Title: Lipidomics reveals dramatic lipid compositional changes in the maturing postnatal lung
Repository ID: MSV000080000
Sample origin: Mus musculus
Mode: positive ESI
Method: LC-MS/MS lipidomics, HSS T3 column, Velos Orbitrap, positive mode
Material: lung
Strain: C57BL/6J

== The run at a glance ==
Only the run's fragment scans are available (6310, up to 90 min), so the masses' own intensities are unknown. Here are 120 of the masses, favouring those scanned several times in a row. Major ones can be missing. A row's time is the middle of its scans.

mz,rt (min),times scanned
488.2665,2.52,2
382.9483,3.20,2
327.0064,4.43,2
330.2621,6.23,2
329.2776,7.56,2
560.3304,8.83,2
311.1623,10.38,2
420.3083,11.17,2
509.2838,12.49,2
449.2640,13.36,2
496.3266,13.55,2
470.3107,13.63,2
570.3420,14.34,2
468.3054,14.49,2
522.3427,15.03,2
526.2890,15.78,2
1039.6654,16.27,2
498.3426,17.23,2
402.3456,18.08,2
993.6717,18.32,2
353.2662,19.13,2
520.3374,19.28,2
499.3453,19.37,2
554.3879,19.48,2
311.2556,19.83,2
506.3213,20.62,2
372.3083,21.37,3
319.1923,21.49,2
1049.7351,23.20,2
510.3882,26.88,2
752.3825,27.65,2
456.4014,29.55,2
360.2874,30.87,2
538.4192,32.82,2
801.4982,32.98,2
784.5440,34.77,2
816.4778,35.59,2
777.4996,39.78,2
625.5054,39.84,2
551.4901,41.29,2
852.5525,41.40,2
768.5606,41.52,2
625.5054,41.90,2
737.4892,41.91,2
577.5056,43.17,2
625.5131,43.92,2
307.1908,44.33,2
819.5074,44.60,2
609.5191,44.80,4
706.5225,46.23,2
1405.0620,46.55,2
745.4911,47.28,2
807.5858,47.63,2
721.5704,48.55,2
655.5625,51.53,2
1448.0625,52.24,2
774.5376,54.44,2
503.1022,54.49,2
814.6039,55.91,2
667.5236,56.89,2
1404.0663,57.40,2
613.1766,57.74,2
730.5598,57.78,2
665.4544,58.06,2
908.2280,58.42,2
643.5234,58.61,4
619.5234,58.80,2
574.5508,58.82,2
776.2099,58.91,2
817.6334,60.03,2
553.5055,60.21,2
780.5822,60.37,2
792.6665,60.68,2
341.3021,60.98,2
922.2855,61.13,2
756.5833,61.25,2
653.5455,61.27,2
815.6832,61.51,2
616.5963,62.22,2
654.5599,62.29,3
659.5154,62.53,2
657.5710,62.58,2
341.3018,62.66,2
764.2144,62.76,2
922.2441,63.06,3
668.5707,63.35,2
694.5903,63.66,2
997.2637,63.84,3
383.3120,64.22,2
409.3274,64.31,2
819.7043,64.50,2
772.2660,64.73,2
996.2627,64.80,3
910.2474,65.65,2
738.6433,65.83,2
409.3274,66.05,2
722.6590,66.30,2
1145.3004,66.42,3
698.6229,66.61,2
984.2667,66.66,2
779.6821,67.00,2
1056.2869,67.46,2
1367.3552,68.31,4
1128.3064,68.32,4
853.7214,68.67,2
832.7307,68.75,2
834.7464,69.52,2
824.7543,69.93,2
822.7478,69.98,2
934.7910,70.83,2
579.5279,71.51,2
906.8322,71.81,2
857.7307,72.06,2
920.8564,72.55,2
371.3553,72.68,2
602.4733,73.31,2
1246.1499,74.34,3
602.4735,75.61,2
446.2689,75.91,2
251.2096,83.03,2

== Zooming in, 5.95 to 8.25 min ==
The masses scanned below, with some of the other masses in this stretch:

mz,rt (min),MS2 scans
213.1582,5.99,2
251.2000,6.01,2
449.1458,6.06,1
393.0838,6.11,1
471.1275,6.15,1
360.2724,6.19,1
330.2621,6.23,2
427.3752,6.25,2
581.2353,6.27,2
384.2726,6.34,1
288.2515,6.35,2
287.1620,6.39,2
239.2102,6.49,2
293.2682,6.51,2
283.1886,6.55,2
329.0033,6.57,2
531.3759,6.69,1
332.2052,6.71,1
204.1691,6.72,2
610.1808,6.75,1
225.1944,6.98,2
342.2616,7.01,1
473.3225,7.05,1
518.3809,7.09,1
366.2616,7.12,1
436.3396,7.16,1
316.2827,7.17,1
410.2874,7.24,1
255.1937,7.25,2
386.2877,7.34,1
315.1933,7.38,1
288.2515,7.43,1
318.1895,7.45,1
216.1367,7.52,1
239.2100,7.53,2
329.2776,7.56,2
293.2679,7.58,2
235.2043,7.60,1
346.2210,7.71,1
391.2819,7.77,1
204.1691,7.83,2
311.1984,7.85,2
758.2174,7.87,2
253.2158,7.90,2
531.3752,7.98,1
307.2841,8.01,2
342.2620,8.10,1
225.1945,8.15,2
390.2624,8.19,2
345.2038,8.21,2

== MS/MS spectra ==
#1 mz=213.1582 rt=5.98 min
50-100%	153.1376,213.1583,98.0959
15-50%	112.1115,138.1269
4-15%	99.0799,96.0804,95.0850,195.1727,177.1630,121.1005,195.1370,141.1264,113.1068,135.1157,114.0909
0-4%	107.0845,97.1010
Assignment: C11H21N2O2+; most likely C11H20N2O2 as [M+H]+. No structure assigned. Confidence 0.87.
Peak formulas, by exact mass:
- 213.1583 = precursor
- 153.1376 = C9H17N2+ loss of C2H4O2
- 141.1264 = C9H17O+ loss of C2H4N2O
- 138.1269 = C9H16N+ loss of C2H5NO2
- 135.1157 = C10H15+ loss of CH6N2O2
- 121.1005 = C9H13+ loss of C2H8N2O2
- 114.0909 = C6H12NO+ loss of C5H9NO
- 113.1068 = C6H13N2+ loss of C5H8O2
- 112.1115 = C7H14N+ loss of C4H7NO2
- 99.0799 = C6H11O+ loss of C5H10N2O
- 98.0959 = C6H12N+ loss of C5H9NO2
- 96.0804 = C6H10N+ loss of C5H11NO2
- 95.0850 = C7H11+ loss of C4H10N2O2

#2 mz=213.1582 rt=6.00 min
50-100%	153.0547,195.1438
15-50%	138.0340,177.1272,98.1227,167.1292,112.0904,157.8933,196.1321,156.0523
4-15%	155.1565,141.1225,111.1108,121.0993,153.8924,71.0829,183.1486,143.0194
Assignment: Ion formula probably C11H21N2O2+. Much of the strong signal is not assigned to this ion.

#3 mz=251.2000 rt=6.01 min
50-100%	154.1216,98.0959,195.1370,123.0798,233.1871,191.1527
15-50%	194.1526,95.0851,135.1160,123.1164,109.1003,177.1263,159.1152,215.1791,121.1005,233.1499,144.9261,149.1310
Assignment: Ion formula probably C16H27O2+. Confidence 0.79.
Peak formulas, by exact mass:
- 215.1791 = C16H23+ loss of 2 H2O
- 195.1370 = C12H19O2+ loss of C4H8
- 177.1263 = C12H17O+ loss of C4H10O
- 149.1310 = C11H17+ loss of C5H10O2
- 135.1160 = C10H15+ loss of C6H12O2
- 123.1164 = C9H15+ loss of C7H12O2
- 123.0798 = C8H11O+ loss of C8H16O
- 121.1005 = C9H13+ loss of C7H14O2
- 109.1003 = C8H13+ loss of C8H14O2
- 95.0851 = C7H11+ loss of C9H16O2

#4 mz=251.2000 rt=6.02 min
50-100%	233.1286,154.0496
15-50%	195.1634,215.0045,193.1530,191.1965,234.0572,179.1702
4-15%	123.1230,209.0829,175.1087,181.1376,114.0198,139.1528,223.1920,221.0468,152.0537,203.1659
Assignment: Ion formula probably C16H27O2+. This scan alone may not settle the call. Much of the strong signal is not assigned to this ion.

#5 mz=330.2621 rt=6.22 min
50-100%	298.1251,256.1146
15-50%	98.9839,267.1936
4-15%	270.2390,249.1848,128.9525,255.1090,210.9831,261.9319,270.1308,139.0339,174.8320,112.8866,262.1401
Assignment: Ion formula probably C18H36NO4+. This scan alone may not settle the call. Much of the strong signal is not assigned to this ion.

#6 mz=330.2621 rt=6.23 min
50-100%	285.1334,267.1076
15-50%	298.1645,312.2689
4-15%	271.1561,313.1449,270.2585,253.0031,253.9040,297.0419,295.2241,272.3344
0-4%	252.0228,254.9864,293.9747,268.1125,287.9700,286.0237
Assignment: Ion formula probably C18H36NO4+. This scan alone may not settle the call. Much of the strong signal is not assigned to this ion.

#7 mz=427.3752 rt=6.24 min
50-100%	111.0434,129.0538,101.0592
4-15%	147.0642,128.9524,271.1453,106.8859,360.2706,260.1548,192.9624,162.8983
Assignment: C26H51O4+; most likely C26H50O4 as [M+H]+. No structure assigned. Confidence 0.99. Class: Fatty Acyls.
Peak formulas, by exact mass:
- 147.0642 = C6H11O4+
- 129.0538 = C6H9O3+
- 111.0434 = C6H7O2+
- 101.0592 = C5H9O2+
Possible structures for C26H50O4 [M+H]+ (probability):
- 21% bis(8-methylnonyl) hexanedioate, CC(C)CCCCCCCOC(=O)CCCCC(=O)OCCCCCCCC(C)C
- 8% didecyl hexanedioate, CCCCCCCCCCOC(=O)CCCCC(=O)OCCCCCCCCCC
- 3% bis(5-methyl-2-propan-2-ylhexyl) hexanedioate, CC(C)CCC(COC(=O)CCCCC(=O)OCC(CCC(C)C)C(C)C)C(C)C
- 68% none of these

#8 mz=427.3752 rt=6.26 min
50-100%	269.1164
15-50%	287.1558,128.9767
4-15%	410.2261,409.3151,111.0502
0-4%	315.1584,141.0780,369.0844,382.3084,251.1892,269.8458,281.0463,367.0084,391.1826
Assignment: Composition C26H51O4+; not identified further. This scan alone may not settle the call. Much of the strong signal is not assigned to this ion.

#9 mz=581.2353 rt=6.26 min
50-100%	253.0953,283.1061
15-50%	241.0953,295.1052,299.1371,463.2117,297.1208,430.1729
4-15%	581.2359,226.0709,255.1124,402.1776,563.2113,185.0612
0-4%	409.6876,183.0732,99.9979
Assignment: Ion formula probably C33H33N4O6+. Confidence 0.56.
Peak formulas, by exact mass:
- 581.2359 = precursor
- 430.1729 = C25H24N3O4+ loss of C8H9NO2
- 402.1776 = C24H24N3O3+ loss of C9H9NO3
- 299.1371 = C17H19N2O3+
- 297.1208 = C17H17N2O3+
- 295.1052 = C17H15N2O3+
- 283.1061 = C16H15N2O3+
- 255.1124 = C15H15N2O2+
- 253.0953 = C15H13N2O2+
- 241.0953 = C14H13N2O2+

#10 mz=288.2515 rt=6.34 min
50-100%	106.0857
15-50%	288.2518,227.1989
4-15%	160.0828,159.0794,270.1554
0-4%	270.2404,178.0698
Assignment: [M+H]+ of C16H33NO3; probably Lauryl diethanolamide, CCCCCCCCCCCC(=O)N(CCO)CCO or a near isomer. Confidence 0.82. Class: Fatty Acyls.
Peak formulas, by exact mass:
- 288.2518 = precursor
- 227.1989 = C14H27O2+ loss of C2H7NO
- 106.0857 = C4H12NO2+ loss of C12H22O
Possible structures for C16H33NO3 [M+H]+ (probability):
- 43% Lauryl diethanolamide, CCCCCCCCCCCC(=O)N(CCO)CCO
- 57% none of these

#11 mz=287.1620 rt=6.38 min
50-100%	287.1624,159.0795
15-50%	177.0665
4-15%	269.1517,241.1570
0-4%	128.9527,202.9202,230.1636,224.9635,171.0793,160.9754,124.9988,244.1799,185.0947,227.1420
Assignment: C18H23O3+; most likely C18H22O3 as [M+H]+. No structure assigned. Confidence 0.87.
Peak formulas, by exact mass:
- 287.1624 = precursor
- 269.1517 = C18H21O2+ loss of H2O
- 241.1570 = C17H21O+ loss of CH2O2
- 159.0795 = C11H11O+ loss of C7H12O2
Possible structures for C18H22O3 [M+H]+ (probability):
- 15% Cc1ccc2c(c1)C(=O)CC1C(C)(C(=O)O)CCCC21C
- 4% Cc1ccc2c(c1)C1(C)CCCC(C)(C(=O)O)C1CC2=O (in silico)
- 81% none of these

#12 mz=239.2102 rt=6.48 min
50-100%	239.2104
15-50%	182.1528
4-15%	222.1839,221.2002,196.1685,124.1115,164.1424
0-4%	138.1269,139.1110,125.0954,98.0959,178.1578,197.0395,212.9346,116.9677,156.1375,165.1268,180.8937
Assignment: C14H27N2O+; most likely C14H26N2O as [M+H]+. No structure assigned. Confidence 0.72.
Peak formulas, by exact mass:
- 239.2104 = precursor
- 222.1839 = C14H24NO+ loss of NH3
- 221.2002 = C14H25N2+ loss of H2O
- 196.1685 = C12H22NO+ loss of C2H5N
- 182.1528 = C11H20NO+ loss of C3H7N
- 178.1578 = C12H20N+ loss of C2H7NO
- 164.1424 = C11H18N+ loss of C3H9NO
- 139.1110 = C9H15O+ loss of C5H12N2
- 138.1269 = C9H16N+ loss of C5H11NO
- 125.0954 = C8H13O+ loss of C6H14N2
- 124.1115 = C8H14N+ loss of C6H13NO
- 98.0959 = C6H12N+ loss of C8H15NO

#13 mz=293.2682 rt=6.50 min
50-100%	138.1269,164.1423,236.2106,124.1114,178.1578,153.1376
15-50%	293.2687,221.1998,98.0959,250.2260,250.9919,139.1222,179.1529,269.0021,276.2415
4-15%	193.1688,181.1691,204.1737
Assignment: C17H33N4+; most likely C17H32N4 as [M+H]+. No structure assigned. Confidence 0.95.
Peak formulas, by exact mass:
- 293.2687 = precursor
- 276.2415 = C17H30N3+ loss of NH3
- 250.2260 = C15H28N3+ loss of C2H5N
- 236.2106 = C14H26N3+ loss of C3H7N
- 221.1998 = C14H25N2+ loss of C3H8N2
- 204.1737 = C14H22N+ loss of C3H11N3
- 193.1688 = C12H21N2+ loss of C5H12N2
- 181.1691 = C11H21N2+ loss of C6H12N2
- 179.1529 = C11H19N2+ loss of C6H14N2
- 178.1578 = C12H20N+ loss of C5H13N3
- 164.1423 = C11H18N+ loss of C6H15N3
- 153.1376 = C9H17N2+ loss of C8H16N2
- 139.1222 = C8H15N2+ loss of C9H18N2
- 138.1269 = C9H16N+ loss of C8H17N3
- 124.1114 = C8H14N+ loss of C9H19N3
- 98.0959 = C6H12N+ loss of C11H21N3

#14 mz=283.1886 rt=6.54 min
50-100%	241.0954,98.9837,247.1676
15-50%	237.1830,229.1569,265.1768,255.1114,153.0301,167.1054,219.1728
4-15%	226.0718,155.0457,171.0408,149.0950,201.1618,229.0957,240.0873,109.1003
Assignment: Ion formula probably C16H27O4+.

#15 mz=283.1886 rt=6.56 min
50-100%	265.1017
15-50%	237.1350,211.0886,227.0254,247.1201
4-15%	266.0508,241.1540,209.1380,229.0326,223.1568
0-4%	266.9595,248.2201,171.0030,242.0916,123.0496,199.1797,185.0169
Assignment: Ion formula probably C16H27O4+. This scan alone may not settle the call. Much of the strong signal is not assigned to this ion.

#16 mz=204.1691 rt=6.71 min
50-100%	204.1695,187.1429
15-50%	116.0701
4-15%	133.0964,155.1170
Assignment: Composition C9H22N3O2+; not identified further. Confidence 0.99.
Peak formulas, by exact mass:
- 204.1695 = precursor
- 187.1429 = C9H19N2O2+ loss of NH3
- 155.1170 = C8H15N2O+
- 133.0964 = C5H13N2O2+ loss of C4H9N
- 116.0701 = C5H10NO2+ loss of C4H12N2
Possible structures for C9H21N3O2 [M+H]+ (probability):
- 10% methyl N-[3-(4-aminobutylamino)propyl]carbamate, COC(=O)NCCCNCCCCN
- 3% NCCCNCCCCNC(=O)CO (in silico)
- 3% methyl N-[4-(3-aminopropylamino)butyl]carbamate, COC(=O)NCCCCNCCCN (in silico)
- 84% none of these

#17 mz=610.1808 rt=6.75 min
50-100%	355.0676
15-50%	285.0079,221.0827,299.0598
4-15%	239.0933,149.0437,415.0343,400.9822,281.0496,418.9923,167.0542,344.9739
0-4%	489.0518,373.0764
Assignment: Likely siloxane background ion. Confidence 0.95.

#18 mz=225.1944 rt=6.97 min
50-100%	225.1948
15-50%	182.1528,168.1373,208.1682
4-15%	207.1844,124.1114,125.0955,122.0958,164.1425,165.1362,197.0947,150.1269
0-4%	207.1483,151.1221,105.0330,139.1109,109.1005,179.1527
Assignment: C13H25N2O+; most likely C13H24N2O as [M+H]+. No structure assigned. Confidence 0.78.
Peak formulas, by exact mass:
- 225.1948 = precursor
- 208.1682 = C13H22NO+ loss of NH3
- 207.1844 = C13H23N2+ loss of H2O
- 182.1528 = C11H20NO+ loss of C2H5N
- 179.1527 = C11H19N2+ loss of C2H6O
- 168.1373 = C10H18NO+ loss of C3H7N
- 164.1425 = C11H18N+ loss of C2H7NO
- 151.1221 = C9H15N2+ loss of C4H10O
- 150.1269 = C10H16N+ loss of C3H9NO
- 139.1109 = C9H15O+ loss of C4H10N2
- 125.0955 = C8H13O+ loss of C5H12N2
- 124.1114 = C8H14N+ loss of C5H11NO
- 122.0958 = C8H12N+ loss of C5H13NO
- 109.1005 = C8H13+ loss of C5H12N2O
- 105.0330 = C7H5O+

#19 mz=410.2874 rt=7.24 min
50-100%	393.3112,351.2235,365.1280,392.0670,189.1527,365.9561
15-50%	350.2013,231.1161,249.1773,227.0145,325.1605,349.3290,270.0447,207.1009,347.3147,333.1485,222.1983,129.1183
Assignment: Ion formula probably C23H40NO5+. Much of the strong signal is not assigned to this ion.

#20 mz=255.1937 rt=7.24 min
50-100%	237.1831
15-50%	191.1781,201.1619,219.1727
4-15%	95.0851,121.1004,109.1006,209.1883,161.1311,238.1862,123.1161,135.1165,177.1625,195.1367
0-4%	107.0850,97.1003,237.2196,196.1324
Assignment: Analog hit: FA 18:2;O | [M+H]+ | delta -42.0470 | -C3H6. Ion C15H27O3+, neutral C15H26O3. The formula is firmer than the structure.
Peak formulas, by exact mass:
- 237.1831 = C15H25O2+ loss of H2O
- 219.1727 = C15H23O+ loss of 2 H2O
- 209.1883 = C14H25O+ loss of CH2O2
- 201.1619 = C15H21+ loss of 3 H2O
- 195.1367 = C12H19O2+ loss of C3H8O
- 191.1781 = C14H23+ loss of CH2O2 + H2O
- 177.1625 = C13H21+ loss of C2H6O3
- 161.1311 = C12H17+
- 135.1165 = C10H15+ loss of C5H12O3
- 123.1161 = C9H15+ loss of C6H12O3
- 121.1004 = C9H13+ loss of C6H14O3
- 109.1006 = C8H13+ loss of C7H14O3
- 107.0850 = C8H11+ loss of C7H16O3
- 97.1003 = C7H13+ loss of C8H14O3
- 95.0851 = C7H11+ loss of C8H16O3

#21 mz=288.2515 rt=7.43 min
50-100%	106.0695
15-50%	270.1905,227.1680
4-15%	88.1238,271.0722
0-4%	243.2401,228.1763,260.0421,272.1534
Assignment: Ion formula probably C16H34NO3+. This scan alone may not settle the call. Much of the strong signal is not assigned to this ion.

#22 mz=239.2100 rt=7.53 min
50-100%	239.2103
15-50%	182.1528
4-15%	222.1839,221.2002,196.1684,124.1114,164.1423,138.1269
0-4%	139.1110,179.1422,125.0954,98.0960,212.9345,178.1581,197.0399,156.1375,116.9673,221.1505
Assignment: C14H27N2O+; most likely C14H26N2O as [M+H]+. No structure assigned. Confidence 0.72.
Peak formulas, by exact mass:
- 239.2103 = precursor
- 222.1839 = C14H24NO+ loss of NH3
- 221.2002 = C14H25N2+ loss of H2O
- 196.1684 = C12H22NO+ loss of C2H5N
- 182.1528 = C11H20NO+ loss of C3H7N
- 179.1422 = C12H19O+ loss of C2H8N2
- 178.1581 = C12H20N+ loss of C2H7NO
- 164.1423 = C11H18N+ loss of C3H9NO
- 139.1110 = C9H15O+ loss of C5H12N2
- 138.1269 = C9H16N+ loss of C5H11NO
- 125.0954 = C8H13O+ loss of C6H14N2
- 124.1114 = C8H14N+ loss of C6H13NO
- 98.0960 = C6H12N+ loss of C8H15NO

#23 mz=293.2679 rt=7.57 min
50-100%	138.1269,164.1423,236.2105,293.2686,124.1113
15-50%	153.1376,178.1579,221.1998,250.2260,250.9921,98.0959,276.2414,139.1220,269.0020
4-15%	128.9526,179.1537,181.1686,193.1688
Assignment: C17H33N4+; most likely C17H32N4 as [M+H]+. No structure assigned. Confidence 0.95.
Peak formulas, by exact mass:
- 293.2686 = precursor
- 276.2414 = C17H30N3+ loss of NH3
- 250.2260 = C15H28N3+ loss of C2H5N
- 236.2105 = C14H26N3+ loss of C3H7N
- 221.1998 = C14H25N2+ loss of C3H8N2
- 193.1688 = C12H21N2+ loss of C5H12N2
- 181.1686 = C11H21N2+ loss of C6H12N2
- 179.1537 = C11H19N2+ loss of C6H14N2
- 178.1579 = C12H20N+ loss of C5H13N3
- 164.1423 = C11H18N+ loss of C6H15N3
- 153.1376 = C9H17N2+ loss of C8H16N2
- 139.1220 = C8H15N2+ loss of C9H18N2
- 138.1269 = C9H16N+ loss of C8H17N3
- 124.1113 = C8H14N+ loss of C9H19N3
- 98.0959 = C6H12N+ loss of C11H21N3

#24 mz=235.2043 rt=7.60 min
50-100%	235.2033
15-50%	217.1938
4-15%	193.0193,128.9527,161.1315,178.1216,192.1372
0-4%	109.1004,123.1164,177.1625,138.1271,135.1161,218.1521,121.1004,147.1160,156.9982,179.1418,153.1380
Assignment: Composition C16H27O+; not identified further. Confidence 0.96.
Peak formulas, by exact mass:
- 235.2033 = precursor
- 217.1938 = C16H25+ loss of H2O
- 179.1418 = C12H19O+ loss of C4H8
- 177.1625 = C13H21+ loss of C3H6O
- 161.1315 = C12H17+ loss of C4H10O
- 147.1160 = C11H15+ loss of C5H12O
- 135.1161 = C10H15+ loss of C6H12O
- 123.1164 = C9H15+ loss of C7H12O
- 121.1004 = C9H13+ loss of C7H14O
- 109.1004 = C8H13+ loss of C8H14O
Possible structures for C16H26O [M+H]+ (probability):
- 21% C=C1CCC2OC2(C)CCCC2C1CC2(C)C
- 8% C=C1C(C)CC2OC2(C)CCC2C1CC2(C)C
- 71% none of these

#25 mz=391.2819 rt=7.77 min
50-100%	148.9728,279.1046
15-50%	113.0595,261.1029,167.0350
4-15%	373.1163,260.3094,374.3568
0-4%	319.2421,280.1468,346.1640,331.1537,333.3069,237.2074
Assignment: Ion formula probably C24H39O4+. Much of the strong signal is not assigned to this ion.

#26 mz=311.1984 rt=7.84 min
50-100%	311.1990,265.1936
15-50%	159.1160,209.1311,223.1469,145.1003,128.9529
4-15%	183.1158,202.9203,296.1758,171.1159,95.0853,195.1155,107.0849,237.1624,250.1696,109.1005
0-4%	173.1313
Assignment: Composition C21H27O2+; not identified further. Confidence 1.00.
Peak formulas, by exact mass:
- 311.1990 = precursor
- 265.1936 = C20H25+ loss of CH2O2
- 237.1624 = C18H21+ loss of C3H6O2
- 223.1469 = C17H19+ loss of C4H8O2
- 209.1311 = C16H17+ loss of C5H10O2
- 195.1155 = C15H15+ loss of C6H12O2
- 183.1158 = C14H15+ loss of C7H12O2
- 173.1313 = C13H17+ loss of C8H10O2
- 171.1159 = C13H15+ loss of C8H12O2
- 159.1160 = C12H15+ loss of C9H12O2
- 145.1003 = C11H13+ loss of C10H14O2
- 109.1005 = C8H13+
- 107.0849 = C8H11+
- 95.0853 = C7H11+

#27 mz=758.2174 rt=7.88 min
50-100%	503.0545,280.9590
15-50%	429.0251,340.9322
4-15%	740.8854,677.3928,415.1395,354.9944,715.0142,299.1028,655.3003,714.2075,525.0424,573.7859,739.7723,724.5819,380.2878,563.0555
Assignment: Likely siloxane background ion. This scan alone may not settle the call. Confidence 0.93.

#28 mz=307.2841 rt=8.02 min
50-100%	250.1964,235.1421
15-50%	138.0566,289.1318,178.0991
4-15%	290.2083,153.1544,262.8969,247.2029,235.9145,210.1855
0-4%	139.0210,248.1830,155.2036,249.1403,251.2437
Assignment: Composition C18H35N4+; not identified further. This scan alone may not settle the call. Much of the strong signal is not assigned to this ion.

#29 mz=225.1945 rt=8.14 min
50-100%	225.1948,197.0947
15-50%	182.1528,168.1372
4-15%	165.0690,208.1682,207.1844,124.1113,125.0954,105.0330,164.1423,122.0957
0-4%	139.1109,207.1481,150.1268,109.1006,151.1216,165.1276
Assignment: C13H25N2O+; most likely C13H24N2O as [M+H]+. No structure assigned. This scan alone may not settle the call. Confidence 0.73.
Peak formulas, by exact mass:
- 225.1948 = precursor
- 208.1682 = C13H22NO+ loss of NH3
- 207.1844 = C13H23N2+ loss of H2O
- 182.1528 = C11H20NO+ loss of C2H5N
- 168.1372 = C10H18NO+ loss of C3H7N
- 164.1423 = C11H18N+ loss of C2H7NO
- 150.1268 = C10H16N+ loss of C3H9NO
- 139.1109 = C9H15O+ loss of C4H10N2
- 125.0954 = C8H13O+ loss of C5H12N2
- 124.1113 = C8H14N+ loss of C5H11NO
- 122.0957 = C8H12N+ loss of C5H13NO
- 105.0330 = C7H5O+

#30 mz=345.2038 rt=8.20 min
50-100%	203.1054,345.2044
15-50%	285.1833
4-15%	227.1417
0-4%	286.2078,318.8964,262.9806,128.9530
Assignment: C21H29O4+; most likely C21H28O4 as [M+H]+. No structure assigned. Confidence 0.97. Class: Prenol lipids.
Peak formulas, by exact mass:
- 345.2044 = precursor
- 285.1833 = C19H25O2+ loss of C2H4O2
- 227.1417 = C16H19O+ loss of C5H10O3
- 203.1054 = C13H15O2+ loss of C8H14O2
Possible structures for C21H28O4 [M+H]+ (probability):
- 38% Methyl 15-hydroxy-7-oxodehydroabietate, COC(=O)C1(C)CCCC2(C)c3ccc(C(C)(C)O)cc3C(=O)CC12
- 27% COC(=O)C1(C)CCCC2(C)c3cc(OC)c(C(C)=O)cc3CCC12
- 5% COC(=O)C1(C)CCCC2(C)c3cc(O)c(C(C)C)cc3C(=O)CC12
- 30% none of these

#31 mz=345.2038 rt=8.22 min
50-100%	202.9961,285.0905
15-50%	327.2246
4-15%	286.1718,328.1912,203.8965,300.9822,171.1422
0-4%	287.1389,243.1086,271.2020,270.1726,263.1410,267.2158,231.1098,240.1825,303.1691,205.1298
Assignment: Composition C21H29O4+; not identified further. This scan alone may not settle the call. Much of the strong signal is not assigned to this ion.

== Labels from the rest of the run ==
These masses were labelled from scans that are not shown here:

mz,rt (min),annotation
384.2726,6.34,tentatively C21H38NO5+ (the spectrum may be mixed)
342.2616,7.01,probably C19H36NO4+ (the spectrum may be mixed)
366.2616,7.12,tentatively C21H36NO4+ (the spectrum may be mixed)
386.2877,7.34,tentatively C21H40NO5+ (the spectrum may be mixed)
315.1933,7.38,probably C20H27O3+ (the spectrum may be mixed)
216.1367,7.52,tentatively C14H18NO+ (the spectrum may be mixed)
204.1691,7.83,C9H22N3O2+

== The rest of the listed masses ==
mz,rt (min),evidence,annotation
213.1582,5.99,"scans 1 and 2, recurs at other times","probably C11H20N2O2 [M+H]+ (perhaps background, or a peak's tail)"
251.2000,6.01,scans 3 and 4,tentatively C16H27O2+
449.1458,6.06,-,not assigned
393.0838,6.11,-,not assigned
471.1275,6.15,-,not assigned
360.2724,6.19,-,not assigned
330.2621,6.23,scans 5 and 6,tentatively C18H36NO4+ (the spectrum may be mixed)
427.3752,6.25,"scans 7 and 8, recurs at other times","probably C26H50O4 [M+H]+ (perhaps background, or a peak's tail)"
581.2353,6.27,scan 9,tentatively C33H33N4O6+
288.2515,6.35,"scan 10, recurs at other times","likely Lauryl diethanolamide or an isomer, C16H33NO3 [M+H]+, usually a lab contaminant (perhaps background, or a peak's tail)"
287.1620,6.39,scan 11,probably C18H22O3 [M+H]+
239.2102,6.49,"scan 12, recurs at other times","probably C14H26N2O [M+H]+ (perhaps background, or a peak's tail)"
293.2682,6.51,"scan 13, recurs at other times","probably C17H32N4 [M+H]+ (perhaps background, or a peak's tail)"
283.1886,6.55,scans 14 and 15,tentatively C16H27O4+
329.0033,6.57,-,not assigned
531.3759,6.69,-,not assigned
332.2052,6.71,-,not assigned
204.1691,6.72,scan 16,C9H22N3O2+
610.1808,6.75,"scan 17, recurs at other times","probably a siloxane background ion (perhaps background, or a peak's tail)"
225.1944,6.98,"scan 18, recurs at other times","probably C13H24N2O [M+H]+ (perhaps background, or a peak's tail)"
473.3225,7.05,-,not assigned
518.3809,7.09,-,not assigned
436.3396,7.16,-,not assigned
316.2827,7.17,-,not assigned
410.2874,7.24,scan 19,tentatively C23H40NO5+ (the spectrum may be mixed)
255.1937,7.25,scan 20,probably C15H26O3 [M+H]+
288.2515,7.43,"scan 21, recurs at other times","tentatively C16H34NO3+ (the spectrum may be mixed) (perhaps background, or a peak's tail)"
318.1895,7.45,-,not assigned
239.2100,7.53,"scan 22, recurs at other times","probably C14H26N2O [M+H]+ (perhaps background, or a peak's tail)"
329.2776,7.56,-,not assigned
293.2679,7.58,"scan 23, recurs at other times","probably C17H32N4 [M+H]+ (perhaps background, or a peak's tail)"
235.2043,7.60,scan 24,C16H27O+
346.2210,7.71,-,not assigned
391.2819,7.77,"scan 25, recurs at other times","tentatively C24H39O4+ (the spectrum may be mixed) (perhaps background, or a peak's tail)"
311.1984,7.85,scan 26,C21H27O2+
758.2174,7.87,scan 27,probably a siloxane background ion
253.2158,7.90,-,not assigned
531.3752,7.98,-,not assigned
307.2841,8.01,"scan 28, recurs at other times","probably C18H35N4+ (the spectrum may be mixed) (perhaps background, or a peak's tail)"
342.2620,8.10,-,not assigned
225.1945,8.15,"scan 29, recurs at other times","probably C13H24N2O [M+H]+ (perhaps background, or a peak's tail)"
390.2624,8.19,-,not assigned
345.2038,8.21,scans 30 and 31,probably C21H28O4 [M+H]+